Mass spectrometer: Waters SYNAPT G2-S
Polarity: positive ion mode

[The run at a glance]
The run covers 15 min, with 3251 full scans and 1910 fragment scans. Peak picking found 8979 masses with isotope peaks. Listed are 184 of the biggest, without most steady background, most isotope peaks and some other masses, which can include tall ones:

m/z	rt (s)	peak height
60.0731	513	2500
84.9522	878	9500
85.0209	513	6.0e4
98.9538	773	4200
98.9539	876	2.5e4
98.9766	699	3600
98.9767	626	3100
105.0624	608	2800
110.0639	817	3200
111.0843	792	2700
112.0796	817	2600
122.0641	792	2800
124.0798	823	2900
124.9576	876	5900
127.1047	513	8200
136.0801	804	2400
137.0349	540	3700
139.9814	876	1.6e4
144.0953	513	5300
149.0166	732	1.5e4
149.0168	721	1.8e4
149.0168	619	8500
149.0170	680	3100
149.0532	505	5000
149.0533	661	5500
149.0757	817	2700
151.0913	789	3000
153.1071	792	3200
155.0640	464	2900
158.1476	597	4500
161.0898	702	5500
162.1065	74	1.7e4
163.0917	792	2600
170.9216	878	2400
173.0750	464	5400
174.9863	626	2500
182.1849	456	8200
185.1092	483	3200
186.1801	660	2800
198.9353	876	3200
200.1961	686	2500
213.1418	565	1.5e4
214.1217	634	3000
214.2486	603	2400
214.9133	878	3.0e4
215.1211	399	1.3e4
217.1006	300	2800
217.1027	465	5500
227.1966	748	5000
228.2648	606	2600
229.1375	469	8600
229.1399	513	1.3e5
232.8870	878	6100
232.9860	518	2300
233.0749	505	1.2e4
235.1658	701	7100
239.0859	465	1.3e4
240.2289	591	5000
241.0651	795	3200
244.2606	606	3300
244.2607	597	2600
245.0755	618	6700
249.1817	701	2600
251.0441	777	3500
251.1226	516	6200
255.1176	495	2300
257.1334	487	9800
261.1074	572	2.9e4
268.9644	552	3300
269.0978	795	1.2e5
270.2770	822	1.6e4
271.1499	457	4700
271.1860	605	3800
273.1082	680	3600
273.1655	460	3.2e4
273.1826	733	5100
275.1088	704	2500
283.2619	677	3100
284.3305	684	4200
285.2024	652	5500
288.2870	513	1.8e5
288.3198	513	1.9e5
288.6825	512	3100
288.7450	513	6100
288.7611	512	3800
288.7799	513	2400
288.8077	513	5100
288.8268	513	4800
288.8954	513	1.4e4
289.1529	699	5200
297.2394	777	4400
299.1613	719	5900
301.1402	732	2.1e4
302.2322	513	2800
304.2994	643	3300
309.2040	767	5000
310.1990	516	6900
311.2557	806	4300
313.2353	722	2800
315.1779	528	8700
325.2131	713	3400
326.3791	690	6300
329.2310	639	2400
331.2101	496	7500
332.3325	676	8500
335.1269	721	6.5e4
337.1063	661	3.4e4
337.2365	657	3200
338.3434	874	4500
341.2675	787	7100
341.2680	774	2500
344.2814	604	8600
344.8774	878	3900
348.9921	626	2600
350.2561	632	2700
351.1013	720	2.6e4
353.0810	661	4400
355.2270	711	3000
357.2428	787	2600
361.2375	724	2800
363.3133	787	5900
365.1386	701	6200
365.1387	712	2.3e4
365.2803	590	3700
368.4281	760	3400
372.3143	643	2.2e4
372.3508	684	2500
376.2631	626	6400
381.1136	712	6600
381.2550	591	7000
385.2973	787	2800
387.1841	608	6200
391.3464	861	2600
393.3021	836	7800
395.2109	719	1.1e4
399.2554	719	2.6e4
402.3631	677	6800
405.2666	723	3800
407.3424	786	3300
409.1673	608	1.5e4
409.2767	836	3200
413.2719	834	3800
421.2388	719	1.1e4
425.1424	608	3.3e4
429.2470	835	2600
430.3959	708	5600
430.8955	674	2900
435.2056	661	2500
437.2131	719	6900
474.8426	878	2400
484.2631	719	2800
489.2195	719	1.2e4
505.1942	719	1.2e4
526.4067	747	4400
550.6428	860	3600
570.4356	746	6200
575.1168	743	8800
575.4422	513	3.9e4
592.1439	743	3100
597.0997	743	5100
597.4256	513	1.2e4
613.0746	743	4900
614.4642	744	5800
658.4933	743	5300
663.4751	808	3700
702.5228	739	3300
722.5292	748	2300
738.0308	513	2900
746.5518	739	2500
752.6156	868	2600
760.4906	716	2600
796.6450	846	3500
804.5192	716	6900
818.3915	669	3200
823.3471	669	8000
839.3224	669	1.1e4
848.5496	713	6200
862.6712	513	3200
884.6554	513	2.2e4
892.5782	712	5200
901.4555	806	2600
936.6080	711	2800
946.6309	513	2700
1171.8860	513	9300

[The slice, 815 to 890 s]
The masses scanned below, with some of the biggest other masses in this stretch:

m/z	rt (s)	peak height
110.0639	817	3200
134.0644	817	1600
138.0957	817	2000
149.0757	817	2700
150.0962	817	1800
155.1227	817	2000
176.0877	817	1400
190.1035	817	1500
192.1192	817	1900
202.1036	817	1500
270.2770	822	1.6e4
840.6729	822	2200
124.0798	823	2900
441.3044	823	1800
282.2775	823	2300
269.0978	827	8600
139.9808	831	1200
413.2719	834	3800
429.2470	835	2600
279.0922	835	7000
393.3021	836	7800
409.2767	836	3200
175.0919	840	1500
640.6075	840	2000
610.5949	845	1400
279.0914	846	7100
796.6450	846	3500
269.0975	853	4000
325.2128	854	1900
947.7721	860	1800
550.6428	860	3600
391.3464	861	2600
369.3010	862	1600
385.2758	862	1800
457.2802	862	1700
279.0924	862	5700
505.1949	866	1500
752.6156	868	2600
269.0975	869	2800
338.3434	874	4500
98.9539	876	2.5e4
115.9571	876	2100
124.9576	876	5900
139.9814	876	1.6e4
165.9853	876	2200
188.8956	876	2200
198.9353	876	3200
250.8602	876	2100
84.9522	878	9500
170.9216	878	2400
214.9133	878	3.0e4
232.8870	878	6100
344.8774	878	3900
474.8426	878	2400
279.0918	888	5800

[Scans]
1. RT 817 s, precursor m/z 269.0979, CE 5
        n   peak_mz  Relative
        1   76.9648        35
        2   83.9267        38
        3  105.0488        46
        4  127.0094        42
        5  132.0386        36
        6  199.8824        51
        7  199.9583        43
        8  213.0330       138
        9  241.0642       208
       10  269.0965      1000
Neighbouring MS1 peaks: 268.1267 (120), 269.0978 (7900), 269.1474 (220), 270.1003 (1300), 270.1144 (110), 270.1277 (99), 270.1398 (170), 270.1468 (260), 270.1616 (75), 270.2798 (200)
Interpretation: Neutral losses: C2H4 to 241.0642, C4H8 to 213.0330. Best ion formula, uncertain: C17H17OS+. A better scan would help confirm this.

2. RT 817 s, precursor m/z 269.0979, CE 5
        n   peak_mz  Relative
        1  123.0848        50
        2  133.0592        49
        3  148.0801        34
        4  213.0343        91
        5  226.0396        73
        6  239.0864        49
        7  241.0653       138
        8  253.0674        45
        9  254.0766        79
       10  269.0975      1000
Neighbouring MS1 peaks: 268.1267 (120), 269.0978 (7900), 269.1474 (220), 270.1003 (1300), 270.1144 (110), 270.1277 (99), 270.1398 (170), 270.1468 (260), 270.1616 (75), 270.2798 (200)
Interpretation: Neutral losses: C2H4 to 241.0653, CH2O to 239.0864, C4H8 to 213.0343. Peaks explained: 253.0674 C16H13OS+, 241.0653 C15H13OS+, 239.0864 C16H15S+, 213.0343 C13H9OS+. [M+H]+ of C17H16OS, probably 2,4-Diethyl-thioxanthen-9-one, CCc1cc(CC)c2sc3ccccc3c(=O)c2c1.

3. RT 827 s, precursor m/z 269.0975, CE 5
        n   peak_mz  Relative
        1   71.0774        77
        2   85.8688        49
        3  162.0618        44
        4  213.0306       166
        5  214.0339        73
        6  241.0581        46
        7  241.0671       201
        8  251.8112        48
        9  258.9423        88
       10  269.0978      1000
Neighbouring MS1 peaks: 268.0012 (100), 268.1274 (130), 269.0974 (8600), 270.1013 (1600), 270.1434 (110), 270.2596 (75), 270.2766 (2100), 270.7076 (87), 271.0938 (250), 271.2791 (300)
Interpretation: Neutral losses: C2H4 to 241.0671. Best ion formula, uncertain: C17H17OS+. A better scan would help confirm this.

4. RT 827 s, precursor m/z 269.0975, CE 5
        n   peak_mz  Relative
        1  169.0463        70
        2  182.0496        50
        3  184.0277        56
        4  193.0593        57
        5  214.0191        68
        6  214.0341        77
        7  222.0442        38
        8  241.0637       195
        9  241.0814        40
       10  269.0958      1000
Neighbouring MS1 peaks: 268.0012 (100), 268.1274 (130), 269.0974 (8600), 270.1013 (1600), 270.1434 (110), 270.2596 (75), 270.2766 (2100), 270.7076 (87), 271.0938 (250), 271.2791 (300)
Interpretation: Neutral losses: C2H4 to 241.0637. Best ion formula, uncertain: C17H17OS+. A better scan would help confirm this.

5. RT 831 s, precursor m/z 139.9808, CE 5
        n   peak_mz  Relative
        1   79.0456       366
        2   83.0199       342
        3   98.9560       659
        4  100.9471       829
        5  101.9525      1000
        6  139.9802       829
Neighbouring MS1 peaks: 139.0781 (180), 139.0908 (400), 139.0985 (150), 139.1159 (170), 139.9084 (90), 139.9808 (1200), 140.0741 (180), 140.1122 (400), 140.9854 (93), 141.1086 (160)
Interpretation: Reads as inorganic or metal-containing ion. (p = 0.80) The spectrum may be mixed.

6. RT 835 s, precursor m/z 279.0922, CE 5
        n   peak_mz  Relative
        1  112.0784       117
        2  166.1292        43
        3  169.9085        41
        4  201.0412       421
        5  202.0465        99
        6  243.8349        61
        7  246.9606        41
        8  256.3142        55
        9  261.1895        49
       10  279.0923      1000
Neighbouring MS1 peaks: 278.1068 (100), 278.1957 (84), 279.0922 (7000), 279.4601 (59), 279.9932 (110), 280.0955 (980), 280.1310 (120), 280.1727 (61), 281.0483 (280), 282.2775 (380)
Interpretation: Ion formula C18H16OP+; adduct and structure open. A better scan would help confirm this.

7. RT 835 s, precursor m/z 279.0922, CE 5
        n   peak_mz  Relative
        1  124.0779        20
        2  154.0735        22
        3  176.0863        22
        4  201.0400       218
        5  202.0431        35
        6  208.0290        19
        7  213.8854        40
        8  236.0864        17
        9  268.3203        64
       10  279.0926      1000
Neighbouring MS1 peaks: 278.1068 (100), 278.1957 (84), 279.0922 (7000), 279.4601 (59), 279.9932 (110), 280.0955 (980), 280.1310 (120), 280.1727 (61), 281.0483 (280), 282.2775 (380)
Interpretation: Likely formula C18H15OP ([M+H]+, ion C18H16OP+).

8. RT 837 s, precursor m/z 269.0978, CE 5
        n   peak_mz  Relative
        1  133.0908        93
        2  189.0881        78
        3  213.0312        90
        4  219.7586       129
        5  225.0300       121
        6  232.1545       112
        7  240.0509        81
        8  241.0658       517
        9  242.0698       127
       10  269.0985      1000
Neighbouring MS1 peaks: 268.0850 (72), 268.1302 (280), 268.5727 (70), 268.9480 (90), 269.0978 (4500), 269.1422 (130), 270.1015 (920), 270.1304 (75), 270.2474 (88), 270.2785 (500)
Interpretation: Neutral losses: C2H4 to 241.0658. [M+H]+ of C17H16OS, probably 2,4-Diethyl-thioxanthen-9-one, CCc1cc(CC)c2sc3ccccc3c(=O)c2c1.

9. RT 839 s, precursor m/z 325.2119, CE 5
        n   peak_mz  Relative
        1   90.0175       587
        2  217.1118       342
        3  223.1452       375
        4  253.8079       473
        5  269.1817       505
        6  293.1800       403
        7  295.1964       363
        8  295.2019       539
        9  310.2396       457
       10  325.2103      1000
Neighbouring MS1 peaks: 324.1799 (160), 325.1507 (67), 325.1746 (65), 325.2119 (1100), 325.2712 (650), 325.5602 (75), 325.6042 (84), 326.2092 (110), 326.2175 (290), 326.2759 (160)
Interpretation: Neutral losses: CH2O to 295.2019. Ranked ion formulas (unconfirmed): C17H29N2O4+, score 0.11. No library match. The spectrum may be mixed.

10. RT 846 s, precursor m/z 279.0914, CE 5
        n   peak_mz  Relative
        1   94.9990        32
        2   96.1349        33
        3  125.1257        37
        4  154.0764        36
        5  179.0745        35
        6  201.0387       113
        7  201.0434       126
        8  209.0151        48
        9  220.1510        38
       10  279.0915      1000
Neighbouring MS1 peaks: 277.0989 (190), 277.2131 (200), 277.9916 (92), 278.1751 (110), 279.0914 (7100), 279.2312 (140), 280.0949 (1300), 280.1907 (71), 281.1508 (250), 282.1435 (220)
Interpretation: Neutral losses: C6H6 to 201.0434. Ion formula C18H16OP+; adduct and structure open. A better scan would help confirm this.

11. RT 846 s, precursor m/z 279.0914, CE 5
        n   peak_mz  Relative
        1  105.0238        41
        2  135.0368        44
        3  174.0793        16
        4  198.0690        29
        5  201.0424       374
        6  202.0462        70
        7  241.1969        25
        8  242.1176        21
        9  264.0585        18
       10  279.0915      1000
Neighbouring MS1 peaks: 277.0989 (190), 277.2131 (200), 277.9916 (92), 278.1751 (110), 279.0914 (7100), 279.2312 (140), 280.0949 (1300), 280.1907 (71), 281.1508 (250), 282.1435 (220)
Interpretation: Neutral losses: C6H6 to 201.0424. Ion formula C18H16OP+; adduct and structure open. A better scan would help confirm this.

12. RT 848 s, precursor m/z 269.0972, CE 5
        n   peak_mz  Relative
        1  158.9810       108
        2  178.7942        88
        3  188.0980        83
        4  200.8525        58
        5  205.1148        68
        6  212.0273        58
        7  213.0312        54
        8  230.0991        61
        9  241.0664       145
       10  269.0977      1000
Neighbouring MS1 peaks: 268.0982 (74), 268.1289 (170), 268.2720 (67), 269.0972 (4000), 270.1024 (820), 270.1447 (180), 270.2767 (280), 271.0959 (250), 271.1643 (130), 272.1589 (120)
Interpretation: Neutral losses: C2H4 to 241.0664. Ion formula C17H17OS+; adduct and structure open. A better scan would help confirm this.

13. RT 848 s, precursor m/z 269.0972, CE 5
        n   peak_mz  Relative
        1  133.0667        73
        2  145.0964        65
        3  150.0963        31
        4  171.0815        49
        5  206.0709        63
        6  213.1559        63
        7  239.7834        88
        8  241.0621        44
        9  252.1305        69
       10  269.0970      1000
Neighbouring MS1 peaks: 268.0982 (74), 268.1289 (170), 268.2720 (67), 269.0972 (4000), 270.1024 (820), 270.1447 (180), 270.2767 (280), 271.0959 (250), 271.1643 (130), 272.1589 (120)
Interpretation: Best ion formula, uncertain: C17H17OS+. A better scan would help confirm this.

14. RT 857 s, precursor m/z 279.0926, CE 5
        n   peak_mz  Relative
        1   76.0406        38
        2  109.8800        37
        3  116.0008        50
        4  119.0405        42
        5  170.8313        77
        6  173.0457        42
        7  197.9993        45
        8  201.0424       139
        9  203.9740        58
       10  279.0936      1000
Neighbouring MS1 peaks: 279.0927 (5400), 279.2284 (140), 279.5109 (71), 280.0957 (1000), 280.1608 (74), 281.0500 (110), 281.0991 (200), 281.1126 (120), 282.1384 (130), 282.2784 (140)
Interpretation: Ion formula C18H16OP+; adduct and structure open. A better scan would help confirm this.

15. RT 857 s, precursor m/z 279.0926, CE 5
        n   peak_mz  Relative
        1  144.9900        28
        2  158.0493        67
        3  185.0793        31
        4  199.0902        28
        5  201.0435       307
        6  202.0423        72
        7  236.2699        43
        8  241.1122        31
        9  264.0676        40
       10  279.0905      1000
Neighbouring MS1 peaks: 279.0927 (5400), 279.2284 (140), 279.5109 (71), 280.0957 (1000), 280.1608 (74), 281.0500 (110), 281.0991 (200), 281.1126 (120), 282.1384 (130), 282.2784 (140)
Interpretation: Neutral losses: C6H6 to 201.0435. [M+H]+ of C18H15OP; best candidate, uncertain: Triphenylphosphine oxide, O=P(c1ccccc1)(c1ccccc1)c1ccccc1. (p = 0.56).
Ranked candidates for C18H15OP [M+H]+: Triphenylphosphine oxide, O=P(c1ccccc1)(c1ccccc1)c1ccccc1, p=0.56; other, p=0.44

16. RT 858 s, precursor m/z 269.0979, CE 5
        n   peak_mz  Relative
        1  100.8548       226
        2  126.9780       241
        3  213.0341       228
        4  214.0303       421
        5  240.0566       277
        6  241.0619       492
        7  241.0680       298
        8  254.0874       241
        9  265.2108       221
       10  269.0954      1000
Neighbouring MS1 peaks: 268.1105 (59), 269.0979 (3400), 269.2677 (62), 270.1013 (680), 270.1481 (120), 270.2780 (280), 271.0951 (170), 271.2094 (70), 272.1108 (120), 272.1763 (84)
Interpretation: Neutral losses: C2H4 to 241.0680, C4H8 to 213.0341. Best ion formula, uncertain: C17H17OS+. A better scan would help confirm this. Some main peaks are unassigned, so the spectrum may be mixed.

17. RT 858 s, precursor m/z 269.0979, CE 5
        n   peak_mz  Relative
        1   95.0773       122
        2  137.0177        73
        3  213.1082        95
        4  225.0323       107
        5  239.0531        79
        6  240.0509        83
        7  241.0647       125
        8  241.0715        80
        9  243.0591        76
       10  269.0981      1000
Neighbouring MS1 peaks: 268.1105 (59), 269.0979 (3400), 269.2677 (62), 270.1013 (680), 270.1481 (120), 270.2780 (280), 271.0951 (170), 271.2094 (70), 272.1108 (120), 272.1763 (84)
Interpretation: Neutral losses: C2H4 to 241.0647. Best ion formula, uncertain: C17H17OS+. A better scan would help confirm this.

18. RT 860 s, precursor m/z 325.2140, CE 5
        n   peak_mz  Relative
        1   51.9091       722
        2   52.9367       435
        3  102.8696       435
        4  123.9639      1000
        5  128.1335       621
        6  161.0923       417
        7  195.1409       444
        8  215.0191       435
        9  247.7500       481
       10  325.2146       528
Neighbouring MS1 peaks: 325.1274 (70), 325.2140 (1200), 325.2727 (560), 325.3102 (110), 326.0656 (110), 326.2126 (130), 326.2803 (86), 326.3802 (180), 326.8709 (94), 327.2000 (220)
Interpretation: Formula: undetermined. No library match.

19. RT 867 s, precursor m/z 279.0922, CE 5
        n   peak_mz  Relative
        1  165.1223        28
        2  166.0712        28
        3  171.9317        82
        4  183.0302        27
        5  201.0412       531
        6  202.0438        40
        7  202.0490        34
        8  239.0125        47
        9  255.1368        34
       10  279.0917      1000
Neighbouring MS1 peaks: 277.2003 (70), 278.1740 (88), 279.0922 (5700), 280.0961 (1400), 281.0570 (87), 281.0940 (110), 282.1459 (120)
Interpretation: Ion formula C18H16OP+; adduct and structure open.

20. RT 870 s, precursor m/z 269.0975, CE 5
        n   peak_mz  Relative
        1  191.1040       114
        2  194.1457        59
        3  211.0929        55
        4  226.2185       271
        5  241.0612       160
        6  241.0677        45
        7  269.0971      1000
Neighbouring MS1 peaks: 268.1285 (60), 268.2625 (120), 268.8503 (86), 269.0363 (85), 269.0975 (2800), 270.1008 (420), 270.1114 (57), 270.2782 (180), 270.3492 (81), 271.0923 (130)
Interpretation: Neutral losses: C2H4 to 241.0677. Best ion formula, uncertain: C17H17OS+. A better scan would help confirm this.

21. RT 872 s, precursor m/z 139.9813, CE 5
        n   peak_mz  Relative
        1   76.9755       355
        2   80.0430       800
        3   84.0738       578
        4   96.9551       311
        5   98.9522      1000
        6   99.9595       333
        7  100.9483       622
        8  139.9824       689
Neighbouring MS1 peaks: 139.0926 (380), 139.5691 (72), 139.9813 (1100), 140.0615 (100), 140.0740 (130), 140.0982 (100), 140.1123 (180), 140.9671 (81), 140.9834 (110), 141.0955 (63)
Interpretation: Reads as inorganic or metal-containing ion. A better scan would help confirm this. (p = 0.78)

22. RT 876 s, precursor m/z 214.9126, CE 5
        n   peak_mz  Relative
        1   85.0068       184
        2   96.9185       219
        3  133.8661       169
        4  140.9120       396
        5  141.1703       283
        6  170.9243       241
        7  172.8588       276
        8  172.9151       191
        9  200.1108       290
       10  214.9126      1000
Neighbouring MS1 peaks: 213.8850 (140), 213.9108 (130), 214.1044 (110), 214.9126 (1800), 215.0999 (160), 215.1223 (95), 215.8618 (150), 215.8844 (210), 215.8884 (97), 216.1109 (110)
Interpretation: Neutral losses: CO2 to 170.9243, C2H2O3 to 140.9120. Formula: undetermined. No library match.

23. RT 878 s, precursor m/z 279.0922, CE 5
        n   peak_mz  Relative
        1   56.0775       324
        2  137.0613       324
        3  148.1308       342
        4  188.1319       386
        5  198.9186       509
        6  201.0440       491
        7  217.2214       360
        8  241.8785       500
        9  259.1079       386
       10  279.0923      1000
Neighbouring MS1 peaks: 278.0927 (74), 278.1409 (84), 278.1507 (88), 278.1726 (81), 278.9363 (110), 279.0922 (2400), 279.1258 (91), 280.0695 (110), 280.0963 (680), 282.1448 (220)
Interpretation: Neutral losses: C6H6 to 201.0440. Best ion formula, uncertain: C18H16OP+. A better scan would help confirm this. Some main peaks are unassigned, so the spectrum may be mixed.

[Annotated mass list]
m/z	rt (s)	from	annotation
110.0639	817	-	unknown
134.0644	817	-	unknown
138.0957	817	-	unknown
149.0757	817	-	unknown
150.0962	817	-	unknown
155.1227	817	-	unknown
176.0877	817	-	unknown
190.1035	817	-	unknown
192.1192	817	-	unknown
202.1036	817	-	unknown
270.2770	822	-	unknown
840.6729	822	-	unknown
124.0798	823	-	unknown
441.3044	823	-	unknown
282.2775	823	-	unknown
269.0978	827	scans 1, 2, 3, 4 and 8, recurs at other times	likely 2,4-Diethyl-thioxanthen-9-one, C17H16OS [M+H]+, usually a lab contaminant (perhaps background, or a peak's tail)
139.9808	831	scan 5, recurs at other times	probably an inorganic or metal-containing ion (perhaps background, or a peak's tail)
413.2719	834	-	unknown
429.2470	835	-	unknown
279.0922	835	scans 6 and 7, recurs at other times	probably C18H15OP [M+H]+ (perhaps background, or a peak's tail)
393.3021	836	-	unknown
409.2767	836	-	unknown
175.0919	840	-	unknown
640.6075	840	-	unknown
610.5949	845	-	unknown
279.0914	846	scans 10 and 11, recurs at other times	probably C18H16OP+ (perhaps background, or a peak's tail)
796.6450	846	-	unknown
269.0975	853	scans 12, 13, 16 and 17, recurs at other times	probably C17H17OS+ (perhaps background, or a peak's tail)
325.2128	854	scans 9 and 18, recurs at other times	unknown (perhaps background, or a peak's tail)
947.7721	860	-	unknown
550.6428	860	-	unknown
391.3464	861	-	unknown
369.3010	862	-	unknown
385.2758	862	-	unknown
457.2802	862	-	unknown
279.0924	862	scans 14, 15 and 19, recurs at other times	tentatively Triphenylphosphine oxide, C18H15OP [M+H]+, usually a lab contaminant (perhaps background, or a peak's tail)
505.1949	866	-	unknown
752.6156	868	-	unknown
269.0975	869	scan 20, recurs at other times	tentatively C17H17OS+ (perhaps background, or a peak's tail)
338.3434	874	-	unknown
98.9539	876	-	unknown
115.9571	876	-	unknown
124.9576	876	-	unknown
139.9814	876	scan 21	probably an inorganic or metal-containing ion
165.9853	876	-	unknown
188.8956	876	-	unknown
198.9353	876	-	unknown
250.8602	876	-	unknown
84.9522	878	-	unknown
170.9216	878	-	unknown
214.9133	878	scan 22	unknown
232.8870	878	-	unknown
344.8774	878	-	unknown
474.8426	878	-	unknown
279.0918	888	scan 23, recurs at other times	tentatively C18H16OP+ (the spectrum may be mixed) (perhaps background, or a peak's tail)